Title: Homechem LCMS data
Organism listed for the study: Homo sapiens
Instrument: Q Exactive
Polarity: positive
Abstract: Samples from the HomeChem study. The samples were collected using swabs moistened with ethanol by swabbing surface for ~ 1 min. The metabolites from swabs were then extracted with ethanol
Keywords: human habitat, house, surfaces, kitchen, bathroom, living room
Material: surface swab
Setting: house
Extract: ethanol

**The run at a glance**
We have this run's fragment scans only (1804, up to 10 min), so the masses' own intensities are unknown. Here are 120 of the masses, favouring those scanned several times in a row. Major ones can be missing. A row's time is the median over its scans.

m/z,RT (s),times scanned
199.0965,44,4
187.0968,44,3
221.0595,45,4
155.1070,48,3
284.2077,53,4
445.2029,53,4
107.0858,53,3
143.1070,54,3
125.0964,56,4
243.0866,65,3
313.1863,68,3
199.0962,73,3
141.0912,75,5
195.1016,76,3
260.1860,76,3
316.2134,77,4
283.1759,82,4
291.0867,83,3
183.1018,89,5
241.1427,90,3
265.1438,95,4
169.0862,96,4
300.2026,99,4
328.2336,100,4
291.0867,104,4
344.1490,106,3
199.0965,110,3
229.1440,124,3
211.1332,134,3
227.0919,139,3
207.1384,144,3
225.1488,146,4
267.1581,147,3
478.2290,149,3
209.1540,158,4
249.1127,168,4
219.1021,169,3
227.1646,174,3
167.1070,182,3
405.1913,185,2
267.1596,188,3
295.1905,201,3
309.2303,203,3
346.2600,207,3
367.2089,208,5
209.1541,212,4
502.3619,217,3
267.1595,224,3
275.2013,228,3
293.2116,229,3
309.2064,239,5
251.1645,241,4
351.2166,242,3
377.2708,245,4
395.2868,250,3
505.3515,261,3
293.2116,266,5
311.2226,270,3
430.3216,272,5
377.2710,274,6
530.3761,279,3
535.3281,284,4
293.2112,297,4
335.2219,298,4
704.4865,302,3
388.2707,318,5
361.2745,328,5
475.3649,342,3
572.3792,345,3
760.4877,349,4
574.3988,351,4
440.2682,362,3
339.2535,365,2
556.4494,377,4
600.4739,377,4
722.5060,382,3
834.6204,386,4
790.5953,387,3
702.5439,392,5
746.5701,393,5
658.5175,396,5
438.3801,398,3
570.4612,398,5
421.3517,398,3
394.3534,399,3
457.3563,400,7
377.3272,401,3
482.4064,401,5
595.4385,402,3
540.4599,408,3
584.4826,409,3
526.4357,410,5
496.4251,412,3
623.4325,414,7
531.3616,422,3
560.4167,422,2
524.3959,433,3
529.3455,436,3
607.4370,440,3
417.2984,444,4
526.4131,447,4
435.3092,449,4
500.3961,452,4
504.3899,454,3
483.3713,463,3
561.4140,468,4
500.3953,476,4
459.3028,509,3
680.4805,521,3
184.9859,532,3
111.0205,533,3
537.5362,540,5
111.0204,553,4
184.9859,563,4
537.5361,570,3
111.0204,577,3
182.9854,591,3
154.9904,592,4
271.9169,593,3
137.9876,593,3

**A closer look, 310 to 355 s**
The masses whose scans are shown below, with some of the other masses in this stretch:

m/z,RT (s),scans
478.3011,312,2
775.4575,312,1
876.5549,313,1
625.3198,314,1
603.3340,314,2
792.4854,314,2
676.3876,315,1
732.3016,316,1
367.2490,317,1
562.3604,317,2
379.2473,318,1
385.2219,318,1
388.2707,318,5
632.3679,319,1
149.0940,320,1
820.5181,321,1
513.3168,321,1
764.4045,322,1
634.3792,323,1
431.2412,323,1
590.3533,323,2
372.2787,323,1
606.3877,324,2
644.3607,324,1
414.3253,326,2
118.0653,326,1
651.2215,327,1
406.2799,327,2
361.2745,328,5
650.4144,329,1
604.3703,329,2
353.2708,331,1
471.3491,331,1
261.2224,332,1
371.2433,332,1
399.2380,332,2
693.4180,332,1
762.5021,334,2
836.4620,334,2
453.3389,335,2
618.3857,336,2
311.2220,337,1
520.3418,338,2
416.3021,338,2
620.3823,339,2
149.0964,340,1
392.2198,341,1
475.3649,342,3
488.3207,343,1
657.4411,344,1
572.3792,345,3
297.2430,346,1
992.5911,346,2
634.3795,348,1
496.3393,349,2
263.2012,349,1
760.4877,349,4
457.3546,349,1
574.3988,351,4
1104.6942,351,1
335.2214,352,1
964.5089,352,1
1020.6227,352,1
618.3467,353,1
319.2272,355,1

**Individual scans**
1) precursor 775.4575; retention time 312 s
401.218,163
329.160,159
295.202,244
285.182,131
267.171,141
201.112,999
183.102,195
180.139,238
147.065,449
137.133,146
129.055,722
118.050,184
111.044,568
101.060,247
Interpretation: Small ions: 147.065 C6H11O4+, 137.133 C10H17+, 129.055 C6H9O3+, 118.050 C4H8NO3+, 111.044 C6H7O2+, 101.060 C5H9O2+.

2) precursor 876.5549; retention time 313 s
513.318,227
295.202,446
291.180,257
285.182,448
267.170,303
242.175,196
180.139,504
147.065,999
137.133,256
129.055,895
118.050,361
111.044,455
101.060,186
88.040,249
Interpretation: Small ions: 147.065 C6H11O4+, 137.133 C10H17+, 129.055 C6H9O3+, 118.050 C4H8NO3+, 111.044 C6H7O2+, 101.060 C5H9O2+, 88.040 C3H6NO2+.

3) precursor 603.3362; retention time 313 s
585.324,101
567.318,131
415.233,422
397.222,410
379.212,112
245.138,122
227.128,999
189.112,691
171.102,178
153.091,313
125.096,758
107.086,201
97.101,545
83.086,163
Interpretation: Ion formula probably C30H51O12+.
Peak assignments:
  83.086 C6H11+
  97.101 C7H13+
  107.086 C8H11+
  153.091 C9H13O2+
  171.102 C9H15O3+
  189.112 C9H17O4+
  227.128 C12H19O4+
  245.138 C12H21O5+
  379.212 C21H31O6+
  397.222 C21H33O7+
  415.233 C21H35O8+ loss of C9H16O4
  567.318 C30H47O10+ loss of 2 H2O

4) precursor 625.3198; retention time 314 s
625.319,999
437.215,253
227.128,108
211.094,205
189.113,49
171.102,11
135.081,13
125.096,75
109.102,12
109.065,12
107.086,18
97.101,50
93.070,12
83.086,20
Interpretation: Ion formula probably C30H50NaO12+.
Peak assignments:
  83.086 C6H11+
  93.070 C7H9+
  97.101 C7H13+
  107.086 C8H11+
  109.065 C7H9O+
  109.102 C8H13+
  135.081 C9H11O+
  171.102 C9H15O3+
  189.113 C9H17O4+
  211.094 C9H16NaO4+
  227.128 C12H19O4+
  437.215 C21H34NaO8+ loss of C9H16O4
  625.319 precursor

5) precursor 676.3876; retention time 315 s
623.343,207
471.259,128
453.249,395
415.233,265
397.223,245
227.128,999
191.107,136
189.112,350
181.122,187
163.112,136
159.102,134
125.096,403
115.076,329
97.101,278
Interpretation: Small ions: 163.112 C11H15O+, 159.102 C8H15O3+, 115.076 C6H11O2+, 97.101 C7H13+.

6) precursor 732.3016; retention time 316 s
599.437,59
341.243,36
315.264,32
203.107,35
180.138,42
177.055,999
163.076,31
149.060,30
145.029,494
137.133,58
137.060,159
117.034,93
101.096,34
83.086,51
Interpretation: [M+NH4]+ of C40H42O12; best candidate, uncertain: COc1cc(C=CC(=O)OCC(Cc2ccc(O)c(OC)c2)C(COC(=O)C=Cc2ccc(O)c(OC)c2)Cc2ccc(O)c(OC)c2)ccc1O. Estimated probability 0.63.
Chance of each structure for C40H42O12 [M+NH4]+:
  COc1cc(C=CC(=O)OCC(Cc2ccc(O)c(OC)c2)C(COC(=O)C=Cc2ccc(O)c(OC)c2)Cc2ccc(O)c(OC)c2)ccc1O, p=0.63
  COc1ccc(C=CC(=O)OCC(Cc2ccc(O)c(OC)c2)C(COC(=O)C=Cc2ccc(O)c(OC)c2)Cc2ccc(O)c(OC)c2)cc1O, p=0.07
  none of these, p=0.30
Peak assignments:
  83.086 C6H11+
  117.034 C8H5O+
  137.060 C8H9O2+
  137.133 C10H17+
  145.029 C9H5O2+
  177.055 C10H9O3+
  180.138 C11H18NO+

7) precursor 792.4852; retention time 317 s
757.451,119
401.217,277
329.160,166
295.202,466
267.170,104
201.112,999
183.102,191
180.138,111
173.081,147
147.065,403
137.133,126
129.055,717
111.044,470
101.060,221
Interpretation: Small ions: 173.081 C8H13O4+, 147.065 C6H11O4+, 137.133 C10H17+, 129.055 C6H9O3+, 111.044 C6H7O2+, 101.060 C5H9O2+.

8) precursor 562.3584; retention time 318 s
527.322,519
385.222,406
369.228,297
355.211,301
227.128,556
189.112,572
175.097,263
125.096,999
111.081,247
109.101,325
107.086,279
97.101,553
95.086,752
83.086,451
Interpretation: Ion formula probably C28H52NO10+.
Peak assignments:
  83.086 C6H11+
  95.086 C7H11+
  97.101 C7H13+
  107.086 C8H11+
  109.101 C8H13+
  111.081 C7H11O+
  175.097 C8H15O4+
  189.112 C9H17O4+
  227.128 C12H19O4+
  355.211 C19H31O6+
  369.228 C20H33O6+ loss of C8H19NO4
  385.222 C20H33O7+ loss of C8H19NO3
  527.322 C28H47O9+ loss of H2O + NH3

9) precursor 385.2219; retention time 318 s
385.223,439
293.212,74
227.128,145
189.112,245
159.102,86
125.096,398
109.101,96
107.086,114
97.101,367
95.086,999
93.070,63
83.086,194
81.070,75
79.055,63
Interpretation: Candidate ion formulas, none certain: C20H33O7+ 0.87. If C20H33O7+: peaks explained: 293.212 C18H29O3+, 227.128 C12H19O4+, 189.112 C9H17O4+, 159.102 C8H15O3+, 109.101 C8H13+, 107.086 C8H11+, 97.101 C7H13+, 95.086 C7H11+, 93.070 C7H9+, 83.086 C6H11+, 81.070 C6H9+, 79.055 C6H7+.

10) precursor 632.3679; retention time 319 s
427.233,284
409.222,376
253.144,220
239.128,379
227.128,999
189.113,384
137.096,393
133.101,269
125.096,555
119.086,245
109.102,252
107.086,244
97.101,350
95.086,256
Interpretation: Ion formula probably C31H54NO12+. Estimated probability 0.56.
Peak assignments:
  95.086 C7H11+
  97.101 C7H13+
  107.086 C8H11+
  109.102 C8H13+
  119.086 C9H11+
  133.101 C10H13+
  137.096 C9H13O+
  189.113 C9H17O4+
  227.128 C12H19O4+
  239.128 C13H19O4+
  253.144 C14H21O4+
  409.222 C22H33O7+
  427.233 C22H35O8+

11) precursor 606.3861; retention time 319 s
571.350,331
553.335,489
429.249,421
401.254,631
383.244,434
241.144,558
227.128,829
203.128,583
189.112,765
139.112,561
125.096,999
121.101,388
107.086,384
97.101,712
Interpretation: Ion formula probably C30H56NO11+.
Peak assignments:
  97.101 C7H13+
  107.086 C8H11+
  139.112 C9H15O+
  189.112 C9H17O4+
  203.128 C10H19O4+
  227.128 C12H19O4+
  241.144 C13H21O4+
  383.244 C21H35O6+
  401.254 C21H37O7+
  429.249 C22H37O8+ loss of C8H19NO3
  571.350 C30H51O10+ loss of H2O + NH3

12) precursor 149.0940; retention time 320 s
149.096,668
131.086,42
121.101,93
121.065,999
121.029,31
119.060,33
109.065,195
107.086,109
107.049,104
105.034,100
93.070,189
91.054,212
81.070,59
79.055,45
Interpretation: Small ions: 107.086 C8H11+, 93.070 C7H9+, 91.054 C7H7+, 81.070 C6H9+. Possible markers: 91.054 (benzyl or tropylium).

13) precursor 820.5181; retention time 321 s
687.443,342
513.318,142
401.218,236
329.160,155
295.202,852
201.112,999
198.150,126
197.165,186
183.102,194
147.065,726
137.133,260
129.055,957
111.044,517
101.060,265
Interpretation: Small ions: 147.065 C6H11O4+, 137.133 C10H17+, 129.055 C6H9O3+, 111.044 C6H7O2+, 101.060 C5H9O2+.

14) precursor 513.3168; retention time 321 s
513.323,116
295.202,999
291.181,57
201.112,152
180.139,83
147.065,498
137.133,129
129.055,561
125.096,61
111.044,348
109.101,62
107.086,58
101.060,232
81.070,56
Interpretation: Candidate ion formulas, none certain: C26H45N2O8+ 0.11. Small ions: 147.065 C6H11O4+, 137.133 C10H17+, 129.055 C6H9O3+, 111.044 C6H7O2+, 109.101 C8H13+, 107.086 C8H11+, 101.060 C5H9O2+, 81.070 C6H9+.

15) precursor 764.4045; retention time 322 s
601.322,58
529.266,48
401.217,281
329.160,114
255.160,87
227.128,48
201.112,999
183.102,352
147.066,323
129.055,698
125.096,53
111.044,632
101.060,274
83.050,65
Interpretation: Likely formula C36H58O16 ([M+NH4]+, ion C36H62NO16+). This scan alone may not settle the call. Estimated probability 0.73.
Chance of each structure for C36H58O16 [M+NH4]+:
  O=C(O)CCCCC(=O)OCCCCOC(=O)CCCCC(=O)OCCCCOC(=O)CCCCC(=O)OCCCCOC(=O)CCCCC(=O)O (in silico), p=0.12
  none of these, p=0.88
Peak assignments:
  83.050 C5H7O+
  101.060 C5H9O2+
  111.044 C6H7O2+
  129.055 C6H9O3+
  147.066 C6H11O4+
  183.102 C10H15O3+
  201.112 C10H17O4+
  227.128 C12H19O4+
  255.160 C14H23O4+
  329.160 C16H25O7+
  401.217 C20H33O8+
  529.266 C26H41O11+
  601.322 C30H49O12+ loss of C6H13NO4

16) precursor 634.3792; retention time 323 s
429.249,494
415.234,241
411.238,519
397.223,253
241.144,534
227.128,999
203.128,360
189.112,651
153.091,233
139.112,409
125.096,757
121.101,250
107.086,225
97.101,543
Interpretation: Ion formula probably C31H56NO12+.
Peak assignments:
  97.101 C7H13+
  107.086 C8H11+
  139.112 C9H15O+
  153.091 C9H13O2+
  189.112 C9H17O4+
  203.128 C10H19O4+
  227.128 C12H19O4+
  241.144 C13H21O4+
  397.223 C21H33O7+
  411.238 C22H35O7+
  415.234 C21H35O8+
  429.249 C22H37O8+

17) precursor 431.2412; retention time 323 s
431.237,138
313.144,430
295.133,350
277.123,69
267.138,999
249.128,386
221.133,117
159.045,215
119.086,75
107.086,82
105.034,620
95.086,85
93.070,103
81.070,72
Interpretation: Small ions: 119.086 C9H11+, 107.086 C8H11+, 95.086 C7H11+, 93.070 C7H9+, 81.070 C6H9+.

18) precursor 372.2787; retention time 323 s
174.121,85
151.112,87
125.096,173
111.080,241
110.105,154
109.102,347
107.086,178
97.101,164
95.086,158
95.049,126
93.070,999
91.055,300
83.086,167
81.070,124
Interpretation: Small ions: 151.112 C10H15O+, 111.080 C7H11O+, 109.102 C8H13+, 107.086 C8H11+, 97.101 C7H13+, 95.086 C7H11+, 95.049 C6H7O+, 93.070 C7H9+, 91.055 C7H7+, 83.086 C6H11+, 81.070 C6H9+. Possible markers: 91.055 (benzyl or tropylium).

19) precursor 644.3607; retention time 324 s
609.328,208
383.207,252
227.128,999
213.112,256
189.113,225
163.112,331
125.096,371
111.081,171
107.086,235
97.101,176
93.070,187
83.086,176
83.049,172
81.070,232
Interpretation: Ion formula probably C30H55NNaO12+. Another ion of the same compound would help confirm this. Estimated probability 0.68.
Peak assignments:
  81.070 C6H9+
  83.049 C5H7O+
  83.086 C6H11+
  93.070 C7H9+
  97.101 C7H13+
  107.086 C8H11+
  111.081 C7H11O+
  163.112 C11H15O+
  189.113 C9H17O4+
  213.112 C11H17O4+
  227.128 C12H19O4+
  383.207 C20H31O7+

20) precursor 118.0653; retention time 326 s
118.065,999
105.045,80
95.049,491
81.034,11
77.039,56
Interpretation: Ion formula probably C8H8N+.

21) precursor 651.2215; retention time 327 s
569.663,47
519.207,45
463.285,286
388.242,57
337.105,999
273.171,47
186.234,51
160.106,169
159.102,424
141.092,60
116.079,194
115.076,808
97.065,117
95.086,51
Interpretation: Ion formula probably C36H36NaO10+. Estimated probability 0.76.
Peak assignments:
  95.086 C7H11+
  97.065 C6H9O+
  115.076 C6H11O2+
  141.092 C8H13O2+
  159.102 C8H15O3+
  273.171 C14H25O5+
  337.105 C18H18NaO5+

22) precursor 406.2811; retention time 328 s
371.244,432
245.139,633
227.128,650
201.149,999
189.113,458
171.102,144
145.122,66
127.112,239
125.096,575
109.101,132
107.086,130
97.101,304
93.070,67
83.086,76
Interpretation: Ion formula probably C20H40NO7+.
Peak assignments:
  83.086 C6H11+
  93.070 C7H9+
  97.101 C7H13+
  107.086 C8H11+
  109.101 C8H13+
  127.112 C8H15O+
  145.122 C8H17O2+
  171.102 C9H15O3+
  189.113 C9H17O4+
  201.149 C11H21O3+
  245.139 C12H21O5+ loss of C8H19NO2
  371.244 C20H35O6+ loss of H2O + NH3

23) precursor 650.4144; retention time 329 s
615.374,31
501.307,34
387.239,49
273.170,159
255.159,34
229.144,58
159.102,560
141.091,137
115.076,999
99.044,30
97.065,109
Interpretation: Likely formula C32H56O12 ([M+NH4]+, ion C32H60NO12+). Estimated probability 0.73.
Peak assignments:
  97.065 C6H9O+
  115.076 C6H11O2+
  141.091 C8H13O2+
  159.102 C8H15O3+
  229.144 C12H21O4+
  273.170 C14H25O5+
  387.239 C20H35O7+

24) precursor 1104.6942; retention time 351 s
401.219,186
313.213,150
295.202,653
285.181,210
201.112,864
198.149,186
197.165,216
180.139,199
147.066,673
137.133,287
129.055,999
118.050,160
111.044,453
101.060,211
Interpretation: Small ions: 147.066 C6H11O4+, 137.133 C10H17+, 129.055 C6H9O3+, 118.050 C4H8NO3+, 111.044 C6H7O2+, 101.060 C5H9O2+.

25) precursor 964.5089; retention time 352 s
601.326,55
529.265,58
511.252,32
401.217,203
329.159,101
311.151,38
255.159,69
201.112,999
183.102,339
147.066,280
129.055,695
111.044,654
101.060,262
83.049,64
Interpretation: Likely formula C46H74O20 ([M+NH4]+, ion C46H78NO20+). Estimated probability 0.88.
Chance of each structure for C46H74O20 [M+NH4]+:
  O=C(O)CCCCC(=O)OCCCCOC(=O)CCCCC(=O)OCCCCOC(=O)CCCCC(=O)OCCCCOC(=O)CCCCC(=O)OCCCCOC(=O)CCCCC(=O)O (in silico), p=0.15
  CCC(COC(=O)CCCCC(=O)O)OC(=O)CCCCC(=O)OCC(CC)OC(=O)CCCCC(=O)OC(CC)COC(=O)CCCCC(=O)OC(CC)COC(=O)CCCCC(=O)O (in silico), p=0.03
  none of these, p=0.82
Peak assignments:
  83.049 C5H7O+
  101.060 C5H9O2+
  111.044 C6H7O2+
  129.055 C6H9O3+
  147.066 C6H11O4+
  183.102 C10H15O3+
  201.112 C10H17O4+
  255.159 C14H23O4+
  329.159 C16H25O7+
  401.217 C20H33O8+

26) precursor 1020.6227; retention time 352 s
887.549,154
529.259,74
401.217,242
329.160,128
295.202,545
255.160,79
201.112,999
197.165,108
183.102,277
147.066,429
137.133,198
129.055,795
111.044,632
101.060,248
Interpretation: Small ions: 147.066 C6H11O4+, 137.133 C10H17+, 129.055 C6H9O3+, 111.044 C6H7O2+, 101.060 C5H9O2+.

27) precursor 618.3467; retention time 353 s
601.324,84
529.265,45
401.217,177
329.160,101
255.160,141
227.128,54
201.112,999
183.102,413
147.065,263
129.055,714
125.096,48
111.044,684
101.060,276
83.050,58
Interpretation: [M+NH4]+ of C30H48O12; best candidate, uncertain: (AA-BD)3 cyclic, O=C1CCCCC(=O)OCCCCOC(=O)CCCCC(=O)OCCCCOC(=O)CCCCC(=O)OCCCCO1. This scan alone may not settle the call. Estimated probability 0.63.
Chance of each structure for C30H48O12 [M+NH4]+:
  (AA-BD)3 cyclic, O=C1CCCCC(=O)OCCCCOC(=O)CCCCC(=O)OCCCCOC(=O)CCCCC(=O)OCCCCO1, p=0.63
  none of these, p=0.37
Peak assignments:
  83.050 C5H7O+
  101.060 C5H9O2+
  111.044 C6H7O2+
  129.055 C6H9O3+
  147.065 C6H11O4+
  183.102 C10H15O3+
  201.112 C10H17O4+
  227.128 C12H19O4+
  255.160 C14H23O4+
  329.160 C16H25O7+
  401.217 C20H33O8+
  529.265 C26H41O11+ loss of C4H11NO
  601.324 C30H49O12+ loss of NH3

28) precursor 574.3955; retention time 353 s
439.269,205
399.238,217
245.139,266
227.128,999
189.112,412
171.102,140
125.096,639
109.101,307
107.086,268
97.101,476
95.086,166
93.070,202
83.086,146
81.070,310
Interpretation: Candidate ion formulas, none certain: C30H56NO9+ 0.73. If C30H56NO9+: assigned ions: 399.238 C21H35O7+, 245.139 C12H21O5+, 227.128 C12H19O4+, 189.112 C9H17O4+, 171.102 C9H15O3+, 109.101 C8H13+, 107.086 C8H11+, 97.101 C7H13+, 95.086 C7H11+, 93.070 C7H9+, 83.086 C6H11+, 81.070 C6H9+.

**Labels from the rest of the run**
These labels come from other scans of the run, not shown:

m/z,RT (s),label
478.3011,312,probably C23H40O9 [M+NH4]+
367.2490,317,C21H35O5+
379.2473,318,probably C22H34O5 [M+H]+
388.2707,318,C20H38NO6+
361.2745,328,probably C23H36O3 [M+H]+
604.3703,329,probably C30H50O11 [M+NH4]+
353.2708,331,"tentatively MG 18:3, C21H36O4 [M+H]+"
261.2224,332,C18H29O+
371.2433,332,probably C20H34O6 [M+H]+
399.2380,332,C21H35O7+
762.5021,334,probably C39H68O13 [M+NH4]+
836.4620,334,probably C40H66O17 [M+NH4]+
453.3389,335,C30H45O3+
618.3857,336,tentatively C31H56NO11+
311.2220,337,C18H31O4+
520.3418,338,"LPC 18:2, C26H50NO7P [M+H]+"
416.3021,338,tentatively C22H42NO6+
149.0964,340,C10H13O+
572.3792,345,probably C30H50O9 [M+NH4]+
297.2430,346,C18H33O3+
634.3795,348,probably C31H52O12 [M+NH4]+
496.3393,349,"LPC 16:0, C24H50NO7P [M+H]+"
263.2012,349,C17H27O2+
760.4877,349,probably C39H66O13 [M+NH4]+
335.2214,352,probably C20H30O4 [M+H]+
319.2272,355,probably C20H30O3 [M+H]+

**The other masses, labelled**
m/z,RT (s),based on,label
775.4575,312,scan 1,not assigned
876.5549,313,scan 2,not assigned
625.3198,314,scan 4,tentatively C30H50NaO12+
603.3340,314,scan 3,tentatively C30H51O12+
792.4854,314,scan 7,not assigned
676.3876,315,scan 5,not assigned
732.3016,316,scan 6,"tentatively COc1cc(C=CC(=O)OCC(Cc2ccc(O)c(OC)c2)C(COC(=O)C=Cc2ccc(O)c(OC)c2)Cc2ccc(O)c(OC)c2)ccc1O, C40H42O12 [M+NH4]+"
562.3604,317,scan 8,tentatively C28H52NO10+
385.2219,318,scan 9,not assigned
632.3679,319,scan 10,tentatively C31H54NO12+
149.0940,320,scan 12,not assigned
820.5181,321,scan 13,not assigned
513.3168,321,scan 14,not assigned
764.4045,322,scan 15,probably C36H58O16 [M+NH4]+
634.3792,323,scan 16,tentatively C31H56NO12+
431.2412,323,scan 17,not assigned
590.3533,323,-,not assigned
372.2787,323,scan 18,not assigned
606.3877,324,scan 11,tentatively C30H56NO11+
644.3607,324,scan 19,tentatively C30H55NNaO12+
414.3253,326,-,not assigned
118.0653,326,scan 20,tentatively C8H8N+
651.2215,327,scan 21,tentatively C36H36NaO10+
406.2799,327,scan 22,tentatively C20H40NO7+
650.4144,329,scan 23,probably C32H56O12 [M+NH4]+
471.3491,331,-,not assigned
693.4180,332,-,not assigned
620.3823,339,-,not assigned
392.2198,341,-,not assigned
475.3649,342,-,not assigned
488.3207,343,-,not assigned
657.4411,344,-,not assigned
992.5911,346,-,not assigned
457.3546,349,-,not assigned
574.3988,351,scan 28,not assigned
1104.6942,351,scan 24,not assigned
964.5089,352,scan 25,probably C46H74O20 [M+NH4]+
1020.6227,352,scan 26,not assigned
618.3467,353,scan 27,"tentatively (AA-BD)3 cyclic, C30H48O12 [M+NH4]+, usually a lab contaminant"